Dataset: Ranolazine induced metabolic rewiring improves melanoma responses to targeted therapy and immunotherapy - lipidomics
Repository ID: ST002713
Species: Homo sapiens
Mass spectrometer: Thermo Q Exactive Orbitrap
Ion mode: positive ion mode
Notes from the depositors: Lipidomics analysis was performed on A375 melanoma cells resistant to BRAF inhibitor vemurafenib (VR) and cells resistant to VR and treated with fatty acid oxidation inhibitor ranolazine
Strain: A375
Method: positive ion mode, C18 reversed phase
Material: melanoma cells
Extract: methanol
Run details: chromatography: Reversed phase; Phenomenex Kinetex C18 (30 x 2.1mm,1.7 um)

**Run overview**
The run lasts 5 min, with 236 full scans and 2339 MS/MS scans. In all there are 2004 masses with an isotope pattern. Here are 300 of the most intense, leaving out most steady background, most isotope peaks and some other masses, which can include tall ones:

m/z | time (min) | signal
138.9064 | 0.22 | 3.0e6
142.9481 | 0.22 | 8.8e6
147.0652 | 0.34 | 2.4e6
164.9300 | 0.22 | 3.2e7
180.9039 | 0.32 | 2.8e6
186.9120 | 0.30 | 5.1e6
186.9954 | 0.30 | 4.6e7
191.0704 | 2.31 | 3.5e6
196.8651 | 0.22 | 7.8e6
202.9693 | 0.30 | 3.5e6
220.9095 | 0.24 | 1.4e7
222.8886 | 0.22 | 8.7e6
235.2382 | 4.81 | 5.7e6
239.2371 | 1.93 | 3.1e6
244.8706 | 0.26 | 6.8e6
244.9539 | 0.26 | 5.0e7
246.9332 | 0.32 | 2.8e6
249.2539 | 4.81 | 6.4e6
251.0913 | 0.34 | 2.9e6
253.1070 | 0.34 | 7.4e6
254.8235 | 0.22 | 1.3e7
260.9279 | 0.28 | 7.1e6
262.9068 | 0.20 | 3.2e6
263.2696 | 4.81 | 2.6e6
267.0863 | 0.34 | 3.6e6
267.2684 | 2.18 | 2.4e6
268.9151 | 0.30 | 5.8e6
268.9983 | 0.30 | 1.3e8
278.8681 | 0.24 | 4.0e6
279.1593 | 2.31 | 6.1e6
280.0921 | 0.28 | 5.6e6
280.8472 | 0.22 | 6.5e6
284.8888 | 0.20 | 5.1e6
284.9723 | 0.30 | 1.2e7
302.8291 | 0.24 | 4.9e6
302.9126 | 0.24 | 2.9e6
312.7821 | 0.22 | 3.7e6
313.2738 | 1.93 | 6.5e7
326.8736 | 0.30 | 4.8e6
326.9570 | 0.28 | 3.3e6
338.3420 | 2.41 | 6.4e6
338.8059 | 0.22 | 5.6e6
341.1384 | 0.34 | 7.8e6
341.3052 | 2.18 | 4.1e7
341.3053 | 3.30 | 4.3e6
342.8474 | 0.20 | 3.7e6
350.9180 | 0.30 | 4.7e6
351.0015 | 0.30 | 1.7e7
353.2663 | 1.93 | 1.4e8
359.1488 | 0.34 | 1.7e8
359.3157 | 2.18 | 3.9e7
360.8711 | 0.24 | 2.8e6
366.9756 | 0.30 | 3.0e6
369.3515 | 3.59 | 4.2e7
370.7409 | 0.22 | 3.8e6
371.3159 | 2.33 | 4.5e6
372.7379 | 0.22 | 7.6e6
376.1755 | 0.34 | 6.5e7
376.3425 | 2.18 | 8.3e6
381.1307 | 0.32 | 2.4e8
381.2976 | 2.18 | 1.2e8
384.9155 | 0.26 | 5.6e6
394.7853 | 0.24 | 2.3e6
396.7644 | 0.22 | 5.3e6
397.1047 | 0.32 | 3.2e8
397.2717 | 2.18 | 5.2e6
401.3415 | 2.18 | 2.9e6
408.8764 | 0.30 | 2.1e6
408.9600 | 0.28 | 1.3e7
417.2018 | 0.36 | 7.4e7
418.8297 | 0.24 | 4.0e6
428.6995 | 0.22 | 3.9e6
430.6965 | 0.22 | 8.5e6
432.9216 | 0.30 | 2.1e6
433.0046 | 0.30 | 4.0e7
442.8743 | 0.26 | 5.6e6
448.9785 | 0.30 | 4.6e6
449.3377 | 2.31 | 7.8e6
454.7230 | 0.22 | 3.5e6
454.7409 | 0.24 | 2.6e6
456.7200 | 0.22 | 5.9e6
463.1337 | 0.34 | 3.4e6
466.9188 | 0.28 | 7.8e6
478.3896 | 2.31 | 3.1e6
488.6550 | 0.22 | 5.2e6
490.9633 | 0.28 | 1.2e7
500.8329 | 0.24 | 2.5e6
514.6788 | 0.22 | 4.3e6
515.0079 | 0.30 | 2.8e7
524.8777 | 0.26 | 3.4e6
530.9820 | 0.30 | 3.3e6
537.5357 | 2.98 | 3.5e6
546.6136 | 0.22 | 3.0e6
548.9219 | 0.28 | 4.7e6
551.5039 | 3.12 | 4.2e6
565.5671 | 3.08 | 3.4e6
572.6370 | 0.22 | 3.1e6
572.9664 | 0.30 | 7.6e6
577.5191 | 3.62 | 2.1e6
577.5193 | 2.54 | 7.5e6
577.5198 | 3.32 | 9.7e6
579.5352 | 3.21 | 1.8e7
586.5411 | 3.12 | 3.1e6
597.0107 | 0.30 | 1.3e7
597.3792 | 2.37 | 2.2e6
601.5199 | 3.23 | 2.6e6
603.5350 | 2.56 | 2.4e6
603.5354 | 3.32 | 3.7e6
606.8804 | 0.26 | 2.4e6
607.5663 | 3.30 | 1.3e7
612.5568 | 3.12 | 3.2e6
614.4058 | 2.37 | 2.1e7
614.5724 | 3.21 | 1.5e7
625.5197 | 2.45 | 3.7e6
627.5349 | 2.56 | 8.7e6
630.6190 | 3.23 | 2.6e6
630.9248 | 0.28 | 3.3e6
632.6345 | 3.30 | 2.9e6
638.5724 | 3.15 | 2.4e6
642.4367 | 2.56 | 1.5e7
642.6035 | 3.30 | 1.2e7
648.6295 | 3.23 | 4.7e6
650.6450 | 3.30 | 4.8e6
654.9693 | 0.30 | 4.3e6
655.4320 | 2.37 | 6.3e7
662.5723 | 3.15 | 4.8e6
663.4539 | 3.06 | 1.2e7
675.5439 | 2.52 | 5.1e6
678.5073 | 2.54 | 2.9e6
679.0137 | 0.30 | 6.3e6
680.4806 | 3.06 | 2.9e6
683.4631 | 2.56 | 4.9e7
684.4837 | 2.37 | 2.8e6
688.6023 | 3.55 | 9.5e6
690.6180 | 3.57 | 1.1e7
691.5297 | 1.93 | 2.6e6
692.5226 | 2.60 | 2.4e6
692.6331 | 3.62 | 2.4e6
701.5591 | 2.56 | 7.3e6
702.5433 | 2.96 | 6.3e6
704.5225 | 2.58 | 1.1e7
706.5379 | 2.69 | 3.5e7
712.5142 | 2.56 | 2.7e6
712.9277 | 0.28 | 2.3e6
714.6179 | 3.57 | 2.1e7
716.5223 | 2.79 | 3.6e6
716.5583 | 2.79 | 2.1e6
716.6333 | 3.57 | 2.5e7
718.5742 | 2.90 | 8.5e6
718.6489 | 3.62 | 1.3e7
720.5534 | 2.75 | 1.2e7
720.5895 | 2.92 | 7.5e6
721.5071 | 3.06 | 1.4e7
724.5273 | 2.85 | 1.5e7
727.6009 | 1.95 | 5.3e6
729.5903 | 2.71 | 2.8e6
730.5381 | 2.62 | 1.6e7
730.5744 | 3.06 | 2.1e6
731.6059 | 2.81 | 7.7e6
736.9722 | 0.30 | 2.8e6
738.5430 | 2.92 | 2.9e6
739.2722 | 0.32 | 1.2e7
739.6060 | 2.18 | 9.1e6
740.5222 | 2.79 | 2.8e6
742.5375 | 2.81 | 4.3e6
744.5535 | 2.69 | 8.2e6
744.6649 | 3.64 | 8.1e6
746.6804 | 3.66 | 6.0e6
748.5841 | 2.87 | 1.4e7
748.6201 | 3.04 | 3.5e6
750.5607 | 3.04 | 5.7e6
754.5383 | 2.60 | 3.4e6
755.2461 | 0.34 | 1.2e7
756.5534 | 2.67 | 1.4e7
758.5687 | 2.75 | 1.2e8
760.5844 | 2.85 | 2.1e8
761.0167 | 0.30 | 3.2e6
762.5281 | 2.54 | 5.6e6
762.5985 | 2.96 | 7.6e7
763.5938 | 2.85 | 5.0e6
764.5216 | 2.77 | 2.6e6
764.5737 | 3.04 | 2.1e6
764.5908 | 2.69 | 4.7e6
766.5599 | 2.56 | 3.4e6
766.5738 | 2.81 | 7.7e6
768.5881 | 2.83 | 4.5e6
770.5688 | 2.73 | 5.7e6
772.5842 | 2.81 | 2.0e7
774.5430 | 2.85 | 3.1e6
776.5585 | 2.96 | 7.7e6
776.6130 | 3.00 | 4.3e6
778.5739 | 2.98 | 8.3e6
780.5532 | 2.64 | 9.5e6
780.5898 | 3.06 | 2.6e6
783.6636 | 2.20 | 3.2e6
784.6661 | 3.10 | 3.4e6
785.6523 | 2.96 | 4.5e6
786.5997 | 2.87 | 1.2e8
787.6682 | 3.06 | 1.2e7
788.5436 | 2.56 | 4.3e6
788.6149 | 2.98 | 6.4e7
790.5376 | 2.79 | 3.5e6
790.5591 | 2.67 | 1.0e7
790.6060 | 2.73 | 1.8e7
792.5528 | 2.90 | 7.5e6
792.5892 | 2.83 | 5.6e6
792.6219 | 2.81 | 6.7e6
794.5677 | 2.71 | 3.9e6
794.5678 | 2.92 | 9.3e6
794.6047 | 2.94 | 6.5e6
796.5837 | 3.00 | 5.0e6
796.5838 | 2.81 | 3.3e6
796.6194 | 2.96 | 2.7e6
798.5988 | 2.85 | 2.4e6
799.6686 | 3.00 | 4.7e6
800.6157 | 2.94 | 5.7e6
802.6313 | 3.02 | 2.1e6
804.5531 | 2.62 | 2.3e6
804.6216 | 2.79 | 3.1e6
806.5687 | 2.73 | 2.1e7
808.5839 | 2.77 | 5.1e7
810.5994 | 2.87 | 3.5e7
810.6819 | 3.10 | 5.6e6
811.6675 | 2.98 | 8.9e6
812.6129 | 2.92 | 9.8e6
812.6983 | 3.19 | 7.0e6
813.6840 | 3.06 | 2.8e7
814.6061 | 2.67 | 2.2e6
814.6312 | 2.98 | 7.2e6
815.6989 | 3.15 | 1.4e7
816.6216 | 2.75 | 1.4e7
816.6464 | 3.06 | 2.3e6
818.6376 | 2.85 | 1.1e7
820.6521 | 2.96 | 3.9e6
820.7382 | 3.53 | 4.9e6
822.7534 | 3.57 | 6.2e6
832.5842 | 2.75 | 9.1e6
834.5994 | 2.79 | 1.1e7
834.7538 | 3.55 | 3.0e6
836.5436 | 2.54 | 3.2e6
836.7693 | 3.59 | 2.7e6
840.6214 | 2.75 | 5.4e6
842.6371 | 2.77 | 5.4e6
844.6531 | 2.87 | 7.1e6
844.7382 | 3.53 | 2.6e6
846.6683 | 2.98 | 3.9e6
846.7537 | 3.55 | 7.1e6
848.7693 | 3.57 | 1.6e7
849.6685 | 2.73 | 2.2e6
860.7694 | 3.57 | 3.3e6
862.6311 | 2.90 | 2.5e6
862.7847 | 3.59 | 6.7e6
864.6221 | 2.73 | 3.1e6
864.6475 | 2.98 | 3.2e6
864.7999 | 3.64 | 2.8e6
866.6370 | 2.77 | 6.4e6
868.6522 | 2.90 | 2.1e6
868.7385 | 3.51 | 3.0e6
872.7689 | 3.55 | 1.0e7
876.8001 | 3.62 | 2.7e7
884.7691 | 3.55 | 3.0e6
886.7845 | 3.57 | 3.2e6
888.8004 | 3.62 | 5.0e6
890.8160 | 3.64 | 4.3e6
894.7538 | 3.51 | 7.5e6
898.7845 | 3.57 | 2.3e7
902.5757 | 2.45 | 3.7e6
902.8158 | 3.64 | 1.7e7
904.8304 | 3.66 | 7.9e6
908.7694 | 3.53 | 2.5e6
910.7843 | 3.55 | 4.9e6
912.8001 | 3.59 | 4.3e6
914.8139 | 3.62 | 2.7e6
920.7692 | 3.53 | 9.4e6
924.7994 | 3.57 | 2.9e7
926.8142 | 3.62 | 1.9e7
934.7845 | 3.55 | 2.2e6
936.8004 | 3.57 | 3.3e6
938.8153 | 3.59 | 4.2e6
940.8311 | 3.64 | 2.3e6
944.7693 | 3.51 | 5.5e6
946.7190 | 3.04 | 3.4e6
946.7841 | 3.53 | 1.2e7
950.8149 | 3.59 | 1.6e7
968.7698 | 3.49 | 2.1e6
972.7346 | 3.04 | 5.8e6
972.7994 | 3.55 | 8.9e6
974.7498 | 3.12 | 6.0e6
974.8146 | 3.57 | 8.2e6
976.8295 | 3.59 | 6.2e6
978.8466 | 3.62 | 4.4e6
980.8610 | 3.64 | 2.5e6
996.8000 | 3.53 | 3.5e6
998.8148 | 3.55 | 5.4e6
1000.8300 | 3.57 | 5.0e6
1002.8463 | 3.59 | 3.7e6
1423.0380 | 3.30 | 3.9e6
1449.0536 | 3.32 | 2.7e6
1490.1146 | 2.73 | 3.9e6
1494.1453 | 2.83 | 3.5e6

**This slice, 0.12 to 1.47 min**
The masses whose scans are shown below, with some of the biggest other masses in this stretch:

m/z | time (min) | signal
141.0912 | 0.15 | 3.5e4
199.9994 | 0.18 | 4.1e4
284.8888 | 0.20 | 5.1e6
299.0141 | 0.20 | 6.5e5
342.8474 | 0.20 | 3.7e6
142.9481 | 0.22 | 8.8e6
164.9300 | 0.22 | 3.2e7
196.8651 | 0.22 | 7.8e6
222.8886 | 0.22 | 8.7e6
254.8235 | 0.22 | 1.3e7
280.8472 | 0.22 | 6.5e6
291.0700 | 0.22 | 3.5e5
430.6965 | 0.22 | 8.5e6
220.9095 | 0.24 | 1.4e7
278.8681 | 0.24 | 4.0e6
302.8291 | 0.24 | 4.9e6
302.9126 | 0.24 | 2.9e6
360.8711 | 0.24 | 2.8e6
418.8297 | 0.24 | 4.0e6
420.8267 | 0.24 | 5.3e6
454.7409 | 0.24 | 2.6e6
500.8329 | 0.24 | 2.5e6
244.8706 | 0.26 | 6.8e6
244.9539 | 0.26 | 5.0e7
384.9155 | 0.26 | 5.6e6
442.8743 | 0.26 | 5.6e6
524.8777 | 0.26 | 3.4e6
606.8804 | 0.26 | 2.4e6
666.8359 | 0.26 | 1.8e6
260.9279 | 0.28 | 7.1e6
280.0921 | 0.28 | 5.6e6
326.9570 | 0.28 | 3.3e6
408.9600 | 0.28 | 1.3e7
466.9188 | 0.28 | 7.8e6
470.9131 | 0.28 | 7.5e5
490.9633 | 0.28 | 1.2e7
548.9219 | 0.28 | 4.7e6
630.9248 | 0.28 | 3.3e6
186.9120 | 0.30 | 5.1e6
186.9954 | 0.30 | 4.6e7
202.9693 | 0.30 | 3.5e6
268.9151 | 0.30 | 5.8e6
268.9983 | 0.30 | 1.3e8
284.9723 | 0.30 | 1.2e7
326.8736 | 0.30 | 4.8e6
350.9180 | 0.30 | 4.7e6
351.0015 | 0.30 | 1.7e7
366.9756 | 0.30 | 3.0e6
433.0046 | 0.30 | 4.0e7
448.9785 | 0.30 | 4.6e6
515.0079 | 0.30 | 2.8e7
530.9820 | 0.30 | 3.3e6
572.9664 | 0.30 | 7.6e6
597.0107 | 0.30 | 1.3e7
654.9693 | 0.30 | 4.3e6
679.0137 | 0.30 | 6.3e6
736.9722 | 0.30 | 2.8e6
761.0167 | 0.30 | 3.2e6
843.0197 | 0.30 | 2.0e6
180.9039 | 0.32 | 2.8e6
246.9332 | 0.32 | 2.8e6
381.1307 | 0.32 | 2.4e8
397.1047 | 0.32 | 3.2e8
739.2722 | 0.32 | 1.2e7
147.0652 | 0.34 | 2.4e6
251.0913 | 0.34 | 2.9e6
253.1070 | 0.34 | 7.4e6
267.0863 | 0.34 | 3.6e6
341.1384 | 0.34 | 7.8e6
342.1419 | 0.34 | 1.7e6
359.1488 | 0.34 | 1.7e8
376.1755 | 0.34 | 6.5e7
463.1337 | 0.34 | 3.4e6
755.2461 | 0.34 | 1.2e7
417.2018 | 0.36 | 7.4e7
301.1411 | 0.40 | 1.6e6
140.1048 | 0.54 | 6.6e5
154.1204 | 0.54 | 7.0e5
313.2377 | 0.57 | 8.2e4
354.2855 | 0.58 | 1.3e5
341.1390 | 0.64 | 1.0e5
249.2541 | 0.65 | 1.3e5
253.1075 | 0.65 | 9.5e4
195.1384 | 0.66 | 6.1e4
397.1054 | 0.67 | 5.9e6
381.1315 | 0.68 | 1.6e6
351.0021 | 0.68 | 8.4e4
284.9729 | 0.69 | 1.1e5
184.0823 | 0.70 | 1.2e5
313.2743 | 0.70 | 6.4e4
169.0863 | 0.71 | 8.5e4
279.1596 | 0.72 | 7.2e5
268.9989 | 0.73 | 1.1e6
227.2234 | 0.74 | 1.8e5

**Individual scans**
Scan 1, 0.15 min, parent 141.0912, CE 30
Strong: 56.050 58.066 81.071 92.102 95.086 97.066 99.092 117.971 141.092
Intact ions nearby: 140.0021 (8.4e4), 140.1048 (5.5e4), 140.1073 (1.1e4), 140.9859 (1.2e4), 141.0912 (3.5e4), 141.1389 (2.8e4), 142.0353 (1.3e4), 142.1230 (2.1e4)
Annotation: Ion C8H13O2+, likely [M+H]+ of C8H12O2; structure open. The spectrum may be mixed.

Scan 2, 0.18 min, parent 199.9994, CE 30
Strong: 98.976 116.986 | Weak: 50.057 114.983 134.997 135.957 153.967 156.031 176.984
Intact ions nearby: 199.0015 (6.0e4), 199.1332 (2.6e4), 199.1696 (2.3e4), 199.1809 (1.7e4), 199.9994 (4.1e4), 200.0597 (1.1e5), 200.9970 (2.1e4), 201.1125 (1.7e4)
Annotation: Reads as inorganic or metal-containing ion. (p = 0.80) The spectrum may be mixed.

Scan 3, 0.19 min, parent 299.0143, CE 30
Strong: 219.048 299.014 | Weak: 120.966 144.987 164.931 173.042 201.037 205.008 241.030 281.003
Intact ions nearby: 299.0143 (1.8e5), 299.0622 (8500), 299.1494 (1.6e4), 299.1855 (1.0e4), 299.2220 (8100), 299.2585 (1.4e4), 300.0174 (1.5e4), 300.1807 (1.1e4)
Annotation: Composition C6H13NaO10P+; not identified further.

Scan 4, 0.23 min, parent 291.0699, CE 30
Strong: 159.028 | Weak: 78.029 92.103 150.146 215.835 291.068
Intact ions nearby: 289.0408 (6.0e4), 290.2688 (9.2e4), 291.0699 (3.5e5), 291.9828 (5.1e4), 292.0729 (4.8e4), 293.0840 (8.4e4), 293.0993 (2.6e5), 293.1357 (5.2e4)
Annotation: Precursor loses C5H8O4 to 159.028. Tentative formulas, best first: C16H11N4S+ 0.19. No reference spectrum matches.

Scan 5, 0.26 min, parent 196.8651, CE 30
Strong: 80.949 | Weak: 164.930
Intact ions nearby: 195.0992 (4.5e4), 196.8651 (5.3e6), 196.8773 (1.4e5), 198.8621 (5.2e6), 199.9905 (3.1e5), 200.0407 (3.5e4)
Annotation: Reads as salt cluster ion (Cl3Na4+). (p = 0.97)

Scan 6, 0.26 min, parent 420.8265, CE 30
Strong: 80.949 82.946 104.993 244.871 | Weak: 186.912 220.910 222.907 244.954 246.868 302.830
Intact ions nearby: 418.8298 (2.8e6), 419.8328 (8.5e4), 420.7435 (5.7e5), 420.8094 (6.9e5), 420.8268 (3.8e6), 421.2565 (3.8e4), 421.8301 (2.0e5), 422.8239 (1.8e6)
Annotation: Reads as inorganic or metal-containing ion. (p = 0.80)

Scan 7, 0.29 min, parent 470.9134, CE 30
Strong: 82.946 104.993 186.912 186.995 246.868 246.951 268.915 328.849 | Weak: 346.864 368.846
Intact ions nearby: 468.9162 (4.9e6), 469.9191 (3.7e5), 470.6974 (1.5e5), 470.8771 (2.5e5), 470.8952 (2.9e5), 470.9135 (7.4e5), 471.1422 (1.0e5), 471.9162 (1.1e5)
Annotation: Reads as inorganic or metal-containing ion. (p = 0.65) The spectrum may be mixed.

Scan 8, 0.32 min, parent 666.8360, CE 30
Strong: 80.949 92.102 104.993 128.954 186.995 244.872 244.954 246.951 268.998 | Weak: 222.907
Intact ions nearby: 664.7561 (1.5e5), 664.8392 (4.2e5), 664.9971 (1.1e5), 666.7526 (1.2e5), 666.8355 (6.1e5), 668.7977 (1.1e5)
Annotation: Reads as inorganic or metal-containing ion. (p = 0.65)

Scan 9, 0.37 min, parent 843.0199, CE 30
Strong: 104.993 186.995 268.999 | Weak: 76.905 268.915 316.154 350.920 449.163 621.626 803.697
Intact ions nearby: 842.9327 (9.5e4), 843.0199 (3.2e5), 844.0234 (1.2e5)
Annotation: Reads as salt cluster ion (C20H30O20Na11+). (p = 0.66)

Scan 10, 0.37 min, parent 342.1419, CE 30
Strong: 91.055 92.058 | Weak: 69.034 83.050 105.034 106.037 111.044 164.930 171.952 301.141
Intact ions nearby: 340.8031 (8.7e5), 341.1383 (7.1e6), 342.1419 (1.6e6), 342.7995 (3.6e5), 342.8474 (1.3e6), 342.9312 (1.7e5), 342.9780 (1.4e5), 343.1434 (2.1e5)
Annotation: Composition C20H21O5+; not identified further. What was isolated is the M+1 isotope of that ion. (p = 0.98)

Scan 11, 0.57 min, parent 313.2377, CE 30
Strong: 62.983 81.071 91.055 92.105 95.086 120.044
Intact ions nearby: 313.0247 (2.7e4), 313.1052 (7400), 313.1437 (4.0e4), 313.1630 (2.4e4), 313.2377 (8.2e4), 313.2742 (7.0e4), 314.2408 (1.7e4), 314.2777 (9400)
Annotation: Best ion formula, uncertain: C18H33O4+. This spectrum alone may not be enough to confirm it. (p = 0.81) The spectrum may be mixed.
Fragment ions: m/z 81.071 C6H9+ | m/z 91.055 C7H7+ | m/z 95.086 C7H11+

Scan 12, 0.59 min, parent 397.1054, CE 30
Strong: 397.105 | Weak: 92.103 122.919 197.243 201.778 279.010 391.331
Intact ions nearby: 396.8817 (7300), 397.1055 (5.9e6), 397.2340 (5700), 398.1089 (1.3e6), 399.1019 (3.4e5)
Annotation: Best ion formula, uncertain: C20H22KO6+. Another ion of the same compound would help confirm this.

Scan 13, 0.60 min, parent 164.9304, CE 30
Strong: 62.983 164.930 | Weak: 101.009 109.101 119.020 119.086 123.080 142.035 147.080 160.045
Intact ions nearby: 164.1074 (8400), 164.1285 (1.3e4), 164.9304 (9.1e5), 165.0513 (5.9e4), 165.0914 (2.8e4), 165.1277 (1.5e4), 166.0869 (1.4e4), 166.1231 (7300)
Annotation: Formula: undetermined. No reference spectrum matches.

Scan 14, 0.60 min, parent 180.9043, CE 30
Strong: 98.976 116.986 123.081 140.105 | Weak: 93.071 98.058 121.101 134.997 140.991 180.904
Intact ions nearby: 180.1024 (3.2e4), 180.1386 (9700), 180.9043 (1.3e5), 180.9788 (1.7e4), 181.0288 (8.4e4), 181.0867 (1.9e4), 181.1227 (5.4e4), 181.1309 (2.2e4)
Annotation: Formula: undetermined. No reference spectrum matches. The spectrum may be mixed.

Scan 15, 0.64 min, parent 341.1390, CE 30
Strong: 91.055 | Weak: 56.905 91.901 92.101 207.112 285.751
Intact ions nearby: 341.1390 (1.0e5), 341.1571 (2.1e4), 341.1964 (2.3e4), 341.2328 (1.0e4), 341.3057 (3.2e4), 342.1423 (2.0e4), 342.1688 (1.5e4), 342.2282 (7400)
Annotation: Best ion formula, uncertain: C20H21O5+. A better scan would help confirm this. (p = 0.70) The spectrum may be mixed.
Fragment ions: m/z 91.055 C7H7+

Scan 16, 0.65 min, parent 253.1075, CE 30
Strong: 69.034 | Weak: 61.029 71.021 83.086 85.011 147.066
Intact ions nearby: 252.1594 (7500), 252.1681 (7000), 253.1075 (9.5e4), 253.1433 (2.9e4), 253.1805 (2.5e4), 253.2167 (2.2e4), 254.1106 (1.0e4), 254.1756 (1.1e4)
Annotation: [M+H]+ of C13H16O5; probably CCOC(=O)C1CC(=O)C(=C(O)C2CC2)C(=O)C1 or a near isomer. A better scan would help confirm this. (p = 0.73) The spectrum may be mixed.
Fragment ions: m/z 61.029 C2H5O2+ | m/z 69.034 C4H5O+ | m/z 83.086 C6H11+ | m/z 147.066 C6H11O4+
Possible structures for C13H16O5 [M+H]+ (probability): CCOC(=O)C1CC(=O)C(=C(O)C2CC2)C(=O)C1 (0.36) | OC1COC2COC(c3ccccc3)OC2C1O (0.06) | COC1OC2COC(c3ccccc3)OC2C1O (0.05) | other (0.53)

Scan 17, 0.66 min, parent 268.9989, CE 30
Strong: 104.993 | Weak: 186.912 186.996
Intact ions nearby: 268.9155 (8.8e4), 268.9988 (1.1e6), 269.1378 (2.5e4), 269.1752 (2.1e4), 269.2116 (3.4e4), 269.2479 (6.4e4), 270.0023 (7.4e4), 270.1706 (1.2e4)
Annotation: Reads as salt cluster ion (C6H9O6Na4+). A better scan would help confirm this. (p = 0.95)

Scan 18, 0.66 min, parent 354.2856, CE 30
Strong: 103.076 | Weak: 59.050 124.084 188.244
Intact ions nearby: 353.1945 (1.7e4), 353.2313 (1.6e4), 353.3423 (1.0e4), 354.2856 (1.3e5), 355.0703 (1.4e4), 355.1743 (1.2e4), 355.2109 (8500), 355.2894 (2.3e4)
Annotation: Best ion formula, uncertain: C17H40NO6+. A better scan would help confirm this. (p = 0.69).
Fragment ions: m/z 59.050 C3H7O+ | m/z 103.076 C5H11O2+
Possible structures for C17H36O6 [M+NH4]+ (probability): CCCCCCOCCOCCOCCOCCOCCOC (0.14) | other (0.86)

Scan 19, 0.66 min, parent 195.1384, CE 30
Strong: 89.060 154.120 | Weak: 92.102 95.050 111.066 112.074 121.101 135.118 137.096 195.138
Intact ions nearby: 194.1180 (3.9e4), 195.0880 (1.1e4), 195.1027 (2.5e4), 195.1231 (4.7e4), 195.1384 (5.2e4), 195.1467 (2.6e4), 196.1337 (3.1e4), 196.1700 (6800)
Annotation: Best ion formula, uncertain: C12H19O2+. Much of the strong signal is not assigned to this ion. The spectrum may be mixed.

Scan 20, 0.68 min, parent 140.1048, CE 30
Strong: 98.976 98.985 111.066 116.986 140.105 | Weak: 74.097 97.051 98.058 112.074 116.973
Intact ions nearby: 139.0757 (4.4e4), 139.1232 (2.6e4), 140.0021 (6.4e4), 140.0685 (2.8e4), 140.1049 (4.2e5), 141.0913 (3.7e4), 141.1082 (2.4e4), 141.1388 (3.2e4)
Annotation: Precursor loses C2H4 to 112.074, C3H6 to 98.058. By mass alone: 97.051 C3H5N4+, 74.097 C4H12N+. Formula: undetermined. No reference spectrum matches.

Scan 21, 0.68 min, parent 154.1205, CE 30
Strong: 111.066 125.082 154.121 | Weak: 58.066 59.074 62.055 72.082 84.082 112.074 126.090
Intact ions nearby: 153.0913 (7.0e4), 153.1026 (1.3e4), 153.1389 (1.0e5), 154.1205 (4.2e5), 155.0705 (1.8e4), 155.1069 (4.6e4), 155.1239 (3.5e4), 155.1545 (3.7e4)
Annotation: Best ion formula, uncertain: C7H17NNaO+. A better scan would help confirm this. (p = 0.71).
Fragment ions: m/z 58.066 C3H8N+ loss of C4H9NaO | m/z 72.082 C4H10N+ loss of C3H7NaO | m/z 84.082 C5H10N+ | m/z 112.074 C4H11NNaO+ loss of C3H6 | m/z 126.090 C5H13NNaO+ loss of C2H4 | m/z 154.121 C7H17NNaO+ (precursor)
Possible structures for C7H17NO [M+Na]+ (probability): N,N-diethylpropan-2-amine oxide, CC[N+]([O-])(CC)C(C)C (0.18) | N,N-diethylpropan-1-amine oxide, CCC[N+]([O-])(CC)CC (in silico) (0.05) | other (0.77)

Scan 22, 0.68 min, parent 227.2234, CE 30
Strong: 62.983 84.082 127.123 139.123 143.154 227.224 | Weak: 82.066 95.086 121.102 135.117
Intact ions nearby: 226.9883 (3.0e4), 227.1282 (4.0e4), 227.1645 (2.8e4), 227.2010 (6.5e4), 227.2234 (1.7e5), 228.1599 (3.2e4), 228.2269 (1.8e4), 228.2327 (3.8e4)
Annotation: Ion C12H27N4+, likely [M+H]+ of C12H26N4; structure open. (p = 0.86) The spectrum may be mixed.
Fragment ions: m/z 82.066 C5H8N+ | m/z 84.082 C5H10N+ | m/z 95.086 C7H11+ | m/z 121.102 C9H13+ | m/z 127.123 C7H15N2+ | m/z 139.123 C8H15N2+ loss of C4H12N2 | m/z 143.154 C8H19N2+ loss of C4H8N2 | m/z 227.224 C12H27N4+ (precursor)
Possible structures for C12H26N4 [M+H]+ (probability): 1,5,9,13-tetrazacyclohexadec-13-ene, C1=NCCCNCCCNCCCNCC1 (0.11) | 1,4,8,11-tetrazabicyclo[6.6.2]hexadecane, C1CNCCN2CCCNCCN(C1)CC2 (0.08) | 1,5,8,12-tetrazabicyclo[10.2.2]hexadecane, C1CNCCNCCCN2CCN(C1)CC2 (0.04) | other (0.77)

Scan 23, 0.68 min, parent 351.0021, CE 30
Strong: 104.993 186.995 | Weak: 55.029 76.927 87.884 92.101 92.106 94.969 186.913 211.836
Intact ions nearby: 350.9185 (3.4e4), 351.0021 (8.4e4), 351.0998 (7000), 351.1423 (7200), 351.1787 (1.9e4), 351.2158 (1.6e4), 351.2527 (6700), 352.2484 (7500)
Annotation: Reads as salt cluster ion (C8H12O8Na5+). A better scan would help confirm this. (p = 0.95) The spectrum may be mixed.

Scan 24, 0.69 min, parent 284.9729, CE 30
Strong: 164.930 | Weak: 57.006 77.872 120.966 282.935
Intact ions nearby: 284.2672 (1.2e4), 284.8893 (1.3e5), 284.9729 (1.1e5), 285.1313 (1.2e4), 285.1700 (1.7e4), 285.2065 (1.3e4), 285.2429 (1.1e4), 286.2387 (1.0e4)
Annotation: Reads as inorganic or metal-containing ion. (p = 0.65) The spectrum may be mixed.

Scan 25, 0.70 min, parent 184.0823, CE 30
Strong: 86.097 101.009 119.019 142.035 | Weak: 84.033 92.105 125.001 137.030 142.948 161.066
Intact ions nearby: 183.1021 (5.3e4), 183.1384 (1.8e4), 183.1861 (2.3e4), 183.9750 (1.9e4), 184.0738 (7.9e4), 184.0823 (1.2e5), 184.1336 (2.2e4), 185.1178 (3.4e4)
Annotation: Precursor loses C3H6 to 142.035. Formula: undetermined. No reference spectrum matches. The spectrum may be mixed.

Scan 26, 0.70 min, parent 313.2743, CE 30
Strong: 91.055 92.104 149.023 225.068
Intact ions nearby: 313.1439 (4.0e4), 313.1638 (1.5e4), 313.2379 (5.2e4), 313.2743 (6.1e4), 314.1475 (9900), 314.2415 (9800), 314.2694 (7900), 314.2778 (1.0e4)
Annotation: Best ion formula, uncertain: C19H37O3+. The spectrum may be mixed.

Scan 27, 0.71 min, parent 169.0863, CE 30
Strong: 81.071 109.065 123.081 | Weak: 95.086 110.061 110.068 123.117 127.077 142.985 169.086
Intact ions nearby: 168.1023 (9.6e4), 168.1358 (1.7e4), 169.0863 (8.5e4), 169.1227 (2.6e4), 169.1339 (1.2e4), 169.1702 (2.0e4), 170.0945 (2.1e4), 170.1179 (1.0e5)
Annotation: Ion C9H13O3+, likely [M+H]+ of C9H12O3; structure open. (p = 0.90).
Fragment ions: m/z 81.071 C6H9+ loss of C3H4O3 | m/z 95.086 C7H11+ loss of C2H2O3 | m/z 109.065 C7H9O+ loss of C2H4O2 | m/z 123.081 C8H11O+ loss of CH2O2 | m/z 127.077 C7H11O2+ loss of C2H2O | m/z 169.086 C9H13O3+ (precursor)
Possible structures for C9H12O3 [M+H]+ (probability): 3-methyl-2-(3-oxobutyl)-2H-furan-5-one, CC(=O)CCC1OC(=O)C=C1C (0.40) | 3,5-dimethyl-5-(2-oxopropyl)furan-2-one, CC(=O)CC1(C)C=C(C)C(=O)O1 (0.10) | CC(=O)CCC1=C(C)COC1=O (in silico) (0.05) | other (0.45)

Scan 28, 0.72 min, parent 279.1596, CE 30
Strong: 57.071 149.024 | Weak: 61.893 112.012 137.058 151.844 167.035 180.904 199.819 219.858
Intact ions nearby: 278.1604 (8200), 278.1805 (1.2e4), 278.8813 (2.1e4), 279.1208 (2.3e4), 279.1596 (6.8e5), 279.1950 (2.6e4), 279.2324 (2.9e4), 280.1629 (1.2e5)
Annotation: [M+H]+ of C16H22O4; a weak lead is Dibutyl phthalate, CCCCOC(=O)c1ccccc1C(=O)OCCCC or something close to it. (p = 0.54).
Fragment ions: m/z 57.071 C4H9+ | m/z 149.024 C8H5O3+

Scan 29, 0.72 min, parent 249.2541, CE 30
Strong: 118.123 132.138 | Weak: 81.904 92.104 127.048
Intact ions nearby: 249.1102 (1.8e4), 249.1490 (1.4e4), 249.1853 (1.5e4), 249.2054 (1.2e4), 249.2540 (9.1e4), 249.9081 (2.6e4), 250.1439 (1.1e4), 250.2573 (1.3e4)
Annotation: By mass alone: 132.138 C7H18NO+, 118.123 C6H16NO+. Formula: undetermined. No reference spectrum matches.

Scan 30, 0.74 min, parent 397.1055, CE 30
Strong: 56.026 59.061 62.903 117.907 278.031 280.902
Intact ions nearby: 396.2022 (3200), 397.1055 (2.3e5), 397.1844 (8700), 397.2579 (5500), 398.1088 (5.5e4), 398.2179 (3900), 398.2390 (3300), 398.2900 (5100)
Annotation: Best ion formula, uncertain: C20H22KO6+. Another ion of the same compound would help confirm this. Much of the strong signal is not assigned to this ion.

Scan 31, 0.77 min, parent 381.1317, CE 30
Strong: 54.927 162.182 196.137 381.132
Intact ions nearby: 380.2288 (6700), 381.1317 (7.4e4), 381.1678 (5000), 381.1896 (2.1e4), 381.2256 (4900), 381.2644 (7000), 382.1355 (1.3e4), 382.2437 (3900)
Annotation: Best ion formula, uncertain: C20H22NaO6+. Another ion of the same compound would help confirm this. Much of the strong signal is not assigned to this ion.

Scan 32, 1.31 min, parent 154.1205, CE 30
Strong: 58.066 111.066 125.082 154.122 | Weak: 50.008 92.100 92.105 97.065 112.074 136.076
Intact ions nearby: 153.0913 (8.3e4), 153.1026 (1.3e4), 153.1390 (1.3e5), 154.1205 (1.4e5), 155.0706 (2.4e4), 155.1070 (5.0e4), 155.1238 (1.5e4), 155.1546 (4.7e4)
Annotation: Best ion formula, uncertain: C7H17NNaO+. A better scan would help confirm this. (p = 0.71).
Fragment ions: m/z 58.066 C3H8N+ loss of C4H9NaO | m/z 112.074 C4H11NNaO+ loss of C3H6 | m/z 154.122 C7H17NNaO+ (precursor)
Possible structures for C7H17NO [M+Na]+ (probability): N,N-diethylpropan-2-amine oxide, CC[N+]([O-])(CC)C(C)C (0.18) | N,N-diethylpropan-1-amine oxide, CCC[N+]([O-])(CC)CC (in silico) (0.05) | other (0.77)

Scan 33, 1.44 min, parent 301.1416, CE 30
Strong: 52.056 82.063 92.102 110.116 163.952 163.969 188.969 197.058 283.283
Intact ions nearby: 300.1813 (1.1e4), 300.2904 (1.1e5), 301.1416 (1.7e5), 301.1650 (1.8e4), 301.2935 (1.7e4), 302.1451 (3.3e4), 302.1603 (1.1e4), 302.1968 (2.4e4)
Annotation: Composition C16H22NaO4+; not identified further. Another ion of the same compound would help confirm this. Much of the strong signal is not assigned to this ion.

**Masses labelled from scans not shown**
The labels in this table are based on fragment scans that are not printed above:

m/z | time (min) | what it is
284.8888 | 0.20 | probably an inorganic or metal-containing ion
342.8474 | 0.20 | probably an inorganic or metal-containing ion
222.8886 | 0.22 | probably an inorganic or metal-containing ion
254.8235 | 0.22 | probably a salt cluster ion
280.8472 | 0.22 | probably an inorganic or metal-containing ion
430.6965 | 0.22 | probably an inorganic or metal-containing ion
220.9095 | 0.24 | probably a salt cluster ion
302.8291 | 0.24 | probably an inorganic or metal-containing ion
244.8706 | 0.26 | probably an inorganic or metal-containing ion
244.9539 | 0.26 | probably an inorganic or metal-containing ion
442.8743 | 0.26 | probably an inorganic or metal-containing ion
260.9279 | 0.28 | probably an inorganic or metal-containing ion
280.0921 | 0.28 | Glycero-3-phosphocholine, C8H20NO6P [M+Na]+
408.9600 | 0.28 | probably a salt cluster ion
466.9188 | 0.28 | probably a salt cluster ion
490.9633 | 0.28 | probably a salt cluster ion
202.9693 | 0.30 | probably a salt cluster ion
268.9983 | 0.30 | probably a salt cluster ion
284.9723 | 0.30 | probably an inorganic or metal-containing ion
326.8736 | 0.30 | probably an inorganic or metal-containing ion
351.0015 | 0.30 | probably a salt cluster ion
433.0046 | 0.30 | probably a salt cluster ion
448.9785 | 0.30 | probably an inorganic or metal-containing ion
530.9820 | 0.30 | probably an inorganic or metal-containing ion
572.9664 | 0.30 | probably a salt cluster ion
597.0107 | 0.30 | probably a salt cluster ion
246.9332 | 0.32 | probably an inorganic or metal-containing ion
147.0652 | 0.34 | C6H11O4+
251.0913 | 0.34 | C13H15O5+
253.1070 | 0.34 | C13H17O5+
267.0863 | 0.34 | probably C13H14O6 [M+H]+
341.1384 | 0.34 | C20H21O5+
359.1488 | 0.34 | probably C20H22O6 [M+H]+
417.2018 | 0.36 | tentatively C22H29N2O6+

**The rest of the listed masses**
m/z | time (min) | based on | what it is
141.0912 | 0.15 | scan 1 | probably C8H12O2 [M+H]+ (the spectrum may be mixed)
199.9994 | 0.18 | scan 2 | probably an inorganic or metal-containing ion
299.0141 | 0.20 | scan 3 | probably C6H13NaO10P+
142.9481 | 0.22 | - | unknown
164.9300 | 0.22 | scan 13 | unknown
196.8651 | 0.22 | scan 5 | probably a salt cluster ion
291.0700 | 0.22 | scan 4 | unknown
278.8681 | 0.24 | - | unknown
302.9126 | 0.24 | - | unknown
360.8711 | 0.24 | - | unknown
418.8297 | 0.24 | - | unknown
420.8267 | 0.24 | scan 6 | probably an inorganic or metal-containing ion
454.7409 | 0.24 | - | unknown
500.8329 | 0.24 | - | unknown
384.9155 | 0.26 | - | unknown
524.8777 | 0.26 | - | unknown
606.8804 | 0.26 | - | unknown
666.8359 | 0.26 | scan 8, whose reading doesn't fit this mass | unknown
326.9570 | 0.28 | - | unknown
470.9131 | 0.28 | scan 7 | probably an inorganic or metal-containing ion
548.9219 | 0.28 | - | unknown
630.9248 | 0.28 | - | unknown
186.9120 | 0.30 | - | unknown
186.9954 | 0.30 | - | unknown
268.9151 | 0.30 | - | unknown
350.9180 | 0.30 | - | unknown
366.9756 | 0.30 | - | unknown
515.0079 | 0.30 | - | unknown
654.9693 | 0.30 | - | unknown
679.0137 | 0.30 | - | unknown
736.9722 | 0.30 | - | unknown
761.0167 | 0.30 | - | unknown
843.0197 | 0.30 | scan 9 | probably a salt cluster ion
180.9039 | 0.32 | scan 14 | unknown
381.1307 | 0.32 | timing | probably [M+Na]+ of the molecule that gives 359.1488 (C20H22O6)
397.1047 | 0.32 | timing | probably [M+K]+ of the molecule that gives 359.1488 (C20H22O6)
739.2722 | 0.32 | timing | probably [2M+Na]+ of the molecule that gives 359.1488 (C20H22O6)
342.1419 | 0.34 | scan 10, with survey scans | probably an isotope peak of 341.1384
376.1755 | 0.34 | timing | probably [M+NH4]+ of the molecule that gives 359.1488 (C20H22O6)
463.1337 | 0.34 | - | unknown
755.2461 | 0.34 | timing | probably [2M+K]+ of the molecule that gives 359.1488 (C20H22O6)
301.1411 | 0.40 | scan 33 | probably C16H22NaO4+ (the spectrum may be mixed)
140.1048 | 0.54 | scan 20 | unknown
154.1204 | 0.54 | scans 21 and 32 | tentatively C7H17NNaO+
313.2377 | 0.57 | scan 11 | tentatively C18H33O4+ (the spectrum may be mixed)
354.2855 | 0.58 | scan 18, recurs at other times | tentatively C17H40NO6+ (perhaps background, or a peak's tail)
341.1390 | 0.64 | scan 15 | tentatively C20H21O5+ (the spectrum may be mixed)
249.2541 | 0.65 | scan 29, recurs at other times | unknown (perhaps background, or a peak's tail)
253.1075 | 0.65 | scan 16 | likely CCOC(=O)C1CC(=O)C(=C(O)C2CC2)C(=O)C1 or an isomer, C13H16O5 [M+H]+ (the spectrum may be mixed)
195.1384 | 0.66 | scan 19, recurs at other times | tentatively C12H19O2+ (the spectrum may be mixed) (perhaps background, or a peak's tail)
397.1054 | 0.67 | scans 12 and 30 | tentatively C20H22KO6+
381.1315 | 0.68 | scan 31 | tentatively C20H22NaO6+ (the spectrum may be mixed)
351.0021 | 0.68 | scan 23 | probably a salt cluster ion
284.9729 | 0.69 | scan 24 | probably an inorganic or metal-containing ion
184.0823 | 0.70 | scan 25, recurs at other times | unknown (perhaps background, or a peak's tail)
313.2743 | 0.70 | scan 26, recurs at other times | tentatively C19H37O3+ (the spectrum may be mixed) (perhaps background, or a peak's tail)
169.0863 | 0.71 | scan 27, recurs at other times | probably C9H12O3 [M+H]+ (perhaps background, or a peak's tail)
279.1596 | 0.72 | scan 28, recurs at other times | tentatively Dibutyl phthalate or an isomer, C16H22O4 [M+H]+, usually a lab contaminant (perhaps background, or a peak's tail)
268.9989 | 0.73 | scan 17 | probably a salt cluster ion
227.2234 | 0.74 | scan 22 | probably C12H26N4 [M+H]+ (the spectrum may be mixed)

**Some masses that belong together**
- At 0.34 min, 6 masses probably come from one molecule, C20H22O6: 359.1488 [M+H]+, 381.1307 [M+Na]+, 376.1755 [M+NH4]+, 397.1047 [M+K]+, 739.2722 [2M+Na]+ and 755.2461 [2M+K]+.